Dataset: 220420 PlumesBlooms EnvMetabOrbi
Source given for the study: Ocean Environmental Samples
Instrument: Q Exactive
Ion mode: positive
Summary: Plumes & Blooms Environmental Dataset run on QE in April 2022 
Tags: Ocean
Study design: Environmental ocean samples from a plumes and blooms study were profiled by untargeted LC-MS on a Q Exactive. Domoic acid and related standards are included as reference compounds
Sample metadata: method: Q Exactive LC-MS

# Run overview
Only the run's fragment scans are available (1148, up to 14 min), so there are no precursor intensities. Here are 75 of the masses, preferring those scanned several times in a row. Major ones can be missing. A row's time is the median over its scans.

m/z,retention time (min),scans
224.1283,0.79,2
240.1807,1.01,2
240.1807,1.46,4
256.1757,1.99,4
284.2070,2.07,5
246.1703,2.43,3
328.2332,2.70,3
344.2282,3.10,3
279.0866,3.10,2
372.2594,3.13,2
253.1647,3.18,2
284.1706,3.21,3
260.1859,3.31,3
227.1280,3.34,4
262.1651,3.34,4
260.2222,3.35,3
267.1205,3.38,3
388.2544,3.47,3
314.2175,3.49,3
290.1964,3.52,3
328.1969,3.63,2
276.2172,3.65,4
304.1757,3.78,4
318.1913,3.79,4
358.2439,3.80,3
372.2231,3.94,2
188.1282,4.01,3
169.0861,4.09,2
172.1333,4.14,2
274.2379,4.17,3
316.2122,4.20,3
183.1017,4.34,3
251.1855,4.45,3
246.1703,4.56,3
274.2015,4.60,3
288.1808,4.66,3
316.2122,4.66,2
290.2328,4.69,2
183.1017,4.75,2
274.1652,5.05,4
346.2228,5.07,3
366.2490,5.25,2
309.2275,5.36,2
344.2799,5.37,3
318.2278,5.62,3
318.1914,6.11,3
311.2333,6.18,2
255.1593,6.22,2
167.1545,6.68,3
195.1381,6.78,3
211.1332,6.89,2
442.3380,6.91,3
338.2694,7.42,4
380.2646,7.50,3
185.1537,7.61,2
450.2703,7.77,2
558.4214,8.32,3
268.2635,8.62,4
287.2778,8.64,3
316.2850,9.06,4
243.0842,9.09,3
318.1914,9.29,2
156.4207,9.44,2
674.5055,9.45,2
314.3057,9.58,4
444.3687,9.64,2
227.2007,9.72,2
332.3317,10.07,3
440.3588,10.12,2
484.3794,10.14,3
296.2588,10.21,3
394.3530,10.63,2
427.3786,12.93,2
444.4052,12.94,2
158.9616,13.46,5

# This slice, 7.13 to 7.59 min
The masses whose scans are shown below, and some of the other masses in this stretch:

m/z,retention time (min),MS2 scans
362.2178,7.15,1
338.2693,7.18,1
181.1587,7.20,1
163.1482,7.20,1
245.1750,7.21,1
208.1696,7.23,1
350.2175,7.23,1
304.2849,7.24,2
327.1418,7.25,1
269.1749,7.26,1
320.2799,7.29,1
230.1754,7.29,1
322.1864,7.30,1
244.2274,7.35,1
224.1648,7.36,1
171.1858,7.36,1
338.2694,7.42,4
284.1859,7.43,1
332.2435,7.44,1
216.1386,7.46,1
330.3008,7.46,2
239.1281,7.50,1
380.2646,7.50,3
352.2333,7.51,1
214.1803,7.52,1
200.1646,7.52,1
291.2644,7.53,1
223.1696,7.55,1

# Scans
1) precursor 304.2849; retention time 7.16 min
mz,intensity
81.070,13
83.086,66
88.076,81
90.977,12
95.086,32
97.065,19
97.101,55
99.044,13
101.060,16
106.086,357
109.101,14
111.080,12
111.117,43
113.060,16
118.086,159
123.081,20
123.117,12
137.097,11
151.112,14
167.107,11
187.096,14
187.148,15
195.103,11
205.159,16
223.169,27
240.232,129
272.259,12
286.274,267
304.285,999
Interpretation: The ion is C17H38NO3+. (p = 0.99).
Chance of each structure for C17H37NO3 [M+H]+: CCCCCCCCCCC(O)CCN(CCO)CCO (in silico): 6% | CCCCCCCCCCCC(O)CN(CCO)CCO (in silico): 6% | other: 88%
Peak assignments: 83.086 = C6H11+ | 88.076 = C4H10NO+ | 95.086 = C7H11+ | 97.065 = C6H9O+ | 97.101 = C7H13+ | 101.060 = C5H9O2+ | 106.086 = C4H12NO2+ | 111.117 = C8H15+ | 113.060 = C6H9O2+ | 118.086 = C5H12NO2+ | 240.232 = C15H30NO+ | 286.274 = C17H36NO2+ loss of H2O | 304.285 = C17H38NO3+ precursor

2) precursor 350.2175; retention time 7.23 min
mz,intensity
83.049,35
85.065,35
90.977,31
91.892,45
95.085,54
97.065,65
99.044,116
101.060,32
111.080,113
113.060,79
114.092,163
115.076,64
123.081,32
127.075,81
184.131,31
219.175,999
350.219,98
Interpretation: Best ion formula, uncertain: C16H32NO7+. Another ion of the same compound would help confirm this. (p = 0.74).
Peak assignments: 95.085 = C7H11+ | 97.065 = C6H9O+ | 99.044 = C5H7O2+ | 111.080 = C7H11O+ | 113.060 = C6H9O2+ | 114.092 = C6H12NO+ | 115.076 = C6H11O2+ | 127.075 = C7H11O2+ | 219.175 = C15H23O+ | 350.219 = C16H32NO7+ precursor

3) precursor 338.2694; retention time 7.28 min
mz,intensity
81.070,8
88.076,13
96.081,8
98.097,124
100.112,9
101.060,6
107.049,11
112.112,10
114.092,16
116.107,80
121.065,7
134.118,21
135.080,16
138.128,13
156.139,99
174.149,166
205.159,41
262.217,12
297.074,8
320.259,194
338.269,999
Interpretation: Ion C20H36NO3+, likely [M+H]+ of C20H35NO3; structure open. (p = 0.99).
Peak assignments: 81.070 = C6H9+ | 88.076 = C4H10NO+ | 96.081 = C6H10N+ | 98.097 = C6H12N+ | 100.112 = C6H14N+ | 107.049 = C7H7O+ | 112.112 = C7H14N+ | 114.092 = C6H12NO+ | 116.107 = C6H14NO+ | 134.118 = C6H16NO2+ | 135.080 = C9H11O+ | 138.128 = C9H16N+ | 156.139 = C9H18NO+ | 174.149 = C9H20NO2+ | 205.159 = C14H21O+ | 262.217 = C17H28NO+ loss of C3H8O2 | 320.259 = C20H34NO2+ loss of H2O | 338.269 = C20H36NO3+ precursor

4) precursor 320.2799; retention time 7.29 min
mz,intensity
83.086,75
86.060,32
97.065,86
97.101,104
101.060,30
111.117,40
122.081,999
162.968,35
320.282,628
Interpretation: Best ion formula, uncertain: C17H38NO4+. (p = 0.70).
Peak assignments: 83.086 = C6H11+ | 97.065 = C6H9O+ | 97.101 = C7H13+ | 122.081 = C4H12NO3+ | 320.282 = C17H38NO4+ precursor

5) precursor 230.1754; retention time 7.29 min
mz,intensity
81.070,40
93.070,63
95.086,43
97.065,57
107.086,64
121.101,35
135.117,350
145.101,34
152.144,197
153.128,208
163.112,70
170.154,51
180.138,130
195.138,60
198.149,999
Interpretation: Ion C12H24NO3+, likely [M+H]+ of C12H23NO3; structure open. (p = 1.00). Class: Fatty Acyls.
Peak assignments: 93.070 = C7H9+ | 95.086 = C7H11+ | 97.065 = C6H9O+ | 107.086 = C8H11+ | 135.117 = C10H15+ | 152.144 = C10H18N+ loss of C2H6O3 | 153.128 = C10H17O+ loss of C2H7NO2 | 163.112 = C11H15O+ | 170.154 = C10H20NO+ loss of C2H4O2 | 180.138 = C11H18NO+ | 195.138 = C12H19O2+ loss of H2O + NH3 | 198.149 = C11H20NO2+ loss of CH4O

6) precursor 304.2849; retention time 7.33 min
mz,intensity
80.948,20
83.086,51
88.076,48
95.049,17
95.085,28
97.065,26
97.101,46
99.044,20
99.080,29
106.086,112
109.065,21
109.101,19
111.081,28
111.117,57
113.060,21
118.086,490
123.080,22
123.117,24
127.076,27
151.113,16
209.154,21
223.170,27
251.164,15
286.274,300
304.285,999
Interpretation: The ion is C17H38NO3+. (p = 0.99).
Chance of each structure for C17H37NO3 [M+H]+: CCCCCCCCCCC(O)CCN(CCO)CCO (in silico): 6% | CCCCCCCCCCCC(O)CN(CCO)CCO (in silico): 6% | other: 88%
Peak assignments: 83.086 = C6H11+ | 88.076 = C4H10NO+ | 95.085 = C7H11+ | 97.065 = C6H9O+ | 97.101 = C7H13+ | 99.044 = C5H7O2+ | 99.080 = C6H11O+ | 106.086 = C4H12NO2+ | 109.065 = C7H9O+ | 111.081 = C7H11O+ | 111.117 = C8H15+ | 113.060 = C6H9O2+ | 118.086 = C5H12NO2+ | 123.117 = C9H15+ | 127.076 = C7H11O2+ | 286.274 = C17H36NO2+ loss of H2O | 304.285 = C17H38NO3+ precursor

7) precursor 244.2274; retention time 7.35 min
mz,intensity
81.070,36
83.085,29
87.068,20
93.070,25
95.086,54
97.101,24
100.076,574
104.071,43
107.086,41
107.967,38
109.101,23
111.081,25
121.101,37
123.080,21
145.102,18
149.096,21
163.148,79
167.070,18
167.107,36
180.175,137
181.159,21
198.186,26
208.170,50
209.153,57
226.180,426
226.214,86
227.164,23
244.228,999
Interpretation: Ion C14H30NO2+, likely [M+H]+ of C14H29NO2; structure open. (p = 0.88).
Peak assignments: 81.070 = C6H9+ | 83.085 = C6H11+ | 93.070 = C7H9+ | 95.086 = C7H11+ | 97.101 = C7H13+ | 100.076 = C5H10NO+ | 104.071 = C4H10NO2+ | 107.086 = C8H11+ | 109.101 = C8H13+ | 111.081 = C7H11O+ | 121.101 = C9H13+ | 163.148 = C12H19+ | 180.175 = C12H22N+ | 198.186 = C12H24NO+ loss of C2H6O | 244.228 = C14H30NO2+ precursor

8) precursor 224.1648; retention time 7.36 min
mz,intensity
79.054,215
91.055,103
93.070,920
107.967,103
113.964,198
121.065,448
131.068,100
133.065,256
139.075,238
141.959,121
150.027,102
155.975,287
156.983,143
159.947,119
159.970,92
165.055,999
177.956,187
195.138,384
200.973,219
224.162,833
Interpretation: The ion is C13H22NO2+.

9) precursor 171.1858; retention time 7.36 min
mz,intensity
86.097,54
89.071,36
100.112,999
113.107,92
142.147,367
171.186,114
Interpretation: Ion C10H23N2+, likely [M+H]+ of C10H22N2; structure open. (p = 0.87).
Chance of each structure for C10H22N2 [M+H]+: N,N,N',N'-tetraethylethene-1,2-diamine, CCN(C=CN(CC)CC)CC: 17% | other: 83%
Peak assignments: 86.097 = C5H12N+ loss of C5H11N | 100.112 = C6H14N+ loss of C4H9N | 113.107 = C6H13N2+ loss of C4H10 | 171.186 = C10H23N2+ precursor

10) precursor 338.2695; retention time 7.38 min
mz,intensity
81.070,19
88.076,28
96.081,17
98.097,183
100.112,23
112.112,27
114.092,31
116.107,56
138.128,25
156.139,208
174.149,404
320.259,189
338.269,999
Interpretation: Ion C20H36NO3+, likely [M+H]+ of C20H35NO3; structure open. (p = 0.99).
Peak assignments: 81.070 = C6H9+ | 88.076 = C4H10NO+ | 96.081 = C6H10N+ | 98.097 = C6H12N+ | 100.112 = C6H14N+ | 112.112 = C7H14N+ | 114.092 = C6H12NO+ | 116.107 = C6H14NO+ | 138.128 = C9H16N+ | 156.139 = C9H18NO+ | 174.149 = C9H20NO2+ | 320.259 = C20H34NO2+ loss of H2O | 338.269 = C20H36NO3+ precursor

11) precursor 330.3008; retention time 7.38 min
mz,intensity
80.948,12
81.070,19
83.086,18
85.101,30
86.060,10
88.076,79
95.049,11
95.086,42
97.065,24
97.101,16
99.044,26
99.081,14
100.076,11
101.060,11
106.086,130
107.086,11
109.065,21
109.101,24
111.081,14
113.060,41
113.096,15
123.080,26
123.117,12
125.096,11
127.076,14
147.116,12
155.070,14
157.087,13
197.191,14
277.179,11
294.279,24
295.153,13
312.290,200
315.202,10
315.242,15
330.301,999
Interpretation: The ion is C19H40NO3+. (p = 1.00).
Peak assignments: 81.070 = C6H9+ | 83.086 = C6H11+ | 85.101 = C6H13+ | 95.049 = C6H7O+ | 95.086 = C7H11+ | 97.065 = C6H9O+ | 97.101 = C7H13+ | 99.044 = C5H7O2+ | 99.081 = C6H11O+ | 101.060 = C5H9O2+ | 107.086 = C8H11+ | 109.065 = C7H9O+ | 109.101 = C8H13+ | 111.081 = C7H11O+ | 113.060 = C6H9O2+ | 113.096 = C7H13O+ | 123.117 = C9H15+ | 125.096 = C8H13O+ | 127.076 = C7H11O2+ | 147.116 = C11H15+ | 157.087 = C8H13O3+ | 197.191 = C13H25O+ | 294.279 = C19H36NO+ loss of 2 H2O | 312.290 = C19H38NO2+ loss of H2O | 330.301 = C19H40NO3+ precursor

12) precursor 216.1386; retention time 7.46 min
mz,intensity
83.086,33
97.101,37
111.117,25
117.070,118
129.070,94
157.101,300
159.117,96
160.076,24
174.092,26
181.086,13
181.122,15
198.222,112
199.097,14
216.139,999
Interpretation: The ion is C14H18NO+. (p = 0.99).
Peak assignments: 83.086 = C6H11+ | 97.101 = C7H13+ | 111.117 = C8H15+ | 117.070 = C9H9+ loss of C5H9NO | 129.070 = C10H9+ loss of C4H9NO | 157.101 = C12H13+ loss of C2H5NO | 159.117 = C12H15+ loss of C2H3NO | 160.076 = C10H10NO+ loss of C4H8 | 174.092 = C11H12NO+ loss of C3H6 | 216.139 = C14H18NO+ precursor

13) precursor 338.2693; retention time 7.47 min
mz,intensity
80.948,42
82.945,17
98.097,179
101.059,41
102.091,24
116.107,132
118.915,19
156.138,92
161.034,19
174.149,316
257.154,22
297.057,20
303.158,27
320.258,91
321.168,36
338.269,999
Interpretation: Ion C20H36NO3+, likely [M+H]+ of C20H35NO3; structure open. (p = 0.95).
Peak assignments: 98.097 = C6H12N+ | 101.059 = C5H9O2+ | 102.091 = C5H12NO+ | 116.107 = C6H14NO+ | 156.138 = C9H18NO+ | 174.149 = C9H20NO2+ | 338.269 = C20H36NO3+ precursor

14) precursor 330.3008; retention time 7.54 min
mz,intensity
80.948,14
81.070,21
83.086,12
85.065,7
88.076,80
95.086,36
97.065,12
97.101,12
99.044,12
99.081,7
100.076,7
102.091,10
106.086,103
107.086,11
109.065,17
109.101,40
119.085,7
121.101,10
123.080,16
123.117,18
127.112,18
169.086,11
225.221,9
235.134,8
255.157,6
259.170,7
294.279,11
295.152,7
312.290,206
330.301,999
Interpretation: The ion is C19H40NO3+. (p = 1.00).
Peak assignments: 81.070 = C6H9+ | 83.086 = C6H11+ | 95.086 = C7H11+ | 97.065 = C6H9O+ | 97.101 = C7H13+ | 99.044 = C5H7O2+ | 107.086 = C8H11+ | 109.065 = C7H9O+ | 109.101 = C8H13+ | 121.101 = C9H13+ | 123.117 = C9H15+ | 127.112 = C8H15O+ | 225.221 = C15H29O+ | 294.279 = C19H36NO+ loss of 2 H2O | 312.290 = C19H38NO2+ loss of H2O | 330.301 = C19H40NO3+ precursor

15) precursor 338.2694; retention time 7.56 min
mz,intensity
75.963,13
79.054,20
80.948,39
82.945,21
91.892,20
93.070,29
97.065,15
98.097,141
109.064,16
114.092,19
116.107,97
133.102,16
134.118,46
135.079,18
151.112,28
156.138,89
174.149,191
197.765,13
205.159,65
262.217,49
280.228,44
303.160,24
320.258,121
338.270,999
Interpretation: Ion C20H36NO3+, likely [M+H]+ of C20H35NO3; structure open. (p = 0.95).
Peak assignments: 79.054 = C6H7+ | 93.070 = C7H9+ | 97.065 = C6H9O+ | 98.097 = C6H12N+ | 109.064 = C7H9O+ | 114.092 = C6H12NO+ | 116.107 = C6H14NO+ | 133.102 = C10H13+ | 134.118 = C6H16NO2+ | 151.112 = C10H15O+ | 156.138 = C9H18NO+ | 174.149 = C9H20NO2+ | 205.159 = C14H21O+ | 262.217 = C17H28NO+ loss of C3H8O2 | 280.228 = C17H30NO2+ loss of C3H6O | 338.270 = C20H36NO3+ precursor

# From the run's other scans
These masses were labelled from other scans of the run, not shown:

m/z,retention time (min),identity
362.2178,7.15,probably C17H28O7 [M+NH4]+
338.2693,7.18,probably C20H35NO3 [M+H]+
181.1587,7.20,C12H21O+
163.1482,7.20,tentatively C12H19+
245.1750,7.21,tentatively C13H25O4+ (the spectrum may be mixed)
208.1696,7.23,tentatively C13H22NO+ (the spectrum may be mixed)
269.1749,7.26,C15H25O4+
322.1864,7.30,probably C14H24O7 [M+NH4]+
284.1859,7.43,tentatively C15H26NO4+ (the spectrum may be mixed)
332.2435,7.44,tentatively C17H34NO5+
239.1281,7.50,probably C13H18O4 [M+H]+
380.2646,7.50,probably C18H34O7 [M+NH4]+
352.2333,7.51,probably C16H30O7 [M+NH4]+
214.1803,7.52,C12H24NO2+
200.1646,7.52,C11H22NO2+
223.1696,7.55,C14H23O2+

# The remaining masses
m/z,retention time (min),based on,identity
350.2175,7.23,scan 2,tentatively C16H32NO7+
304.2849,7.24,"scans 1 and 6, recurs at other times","C17H38NO3+ (perhaps background, or a peak's tail)"
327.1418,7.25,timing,probably [M+Na]+ of the molecule that gives 322.1864 (C14H24O7)
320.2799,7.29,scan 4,tentatively C17H38NO4+
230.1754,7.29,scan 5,probably C12H23NO3 [M+H]+
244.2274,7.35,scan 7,probably C14H29NO2 [M+H]+
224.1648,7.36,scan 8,probably C13H22NO2+
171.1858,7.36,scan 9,probably C10H22N2 [M+H]+
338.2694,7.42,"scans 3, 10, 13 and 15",probably C20H35NO3 [M+H]+
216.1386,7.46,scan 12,C14H18NO+
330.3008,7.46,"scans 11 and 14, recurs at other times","C19H40NO3+ (perhaps background, or a peak's tail)"
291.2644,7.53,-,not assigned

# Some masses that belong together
- At 7.30 min, 2 masses probably come from one molecule, C14H24O7: 322.1864 [M+NH4]+ and 327.1418 [M+Na]+.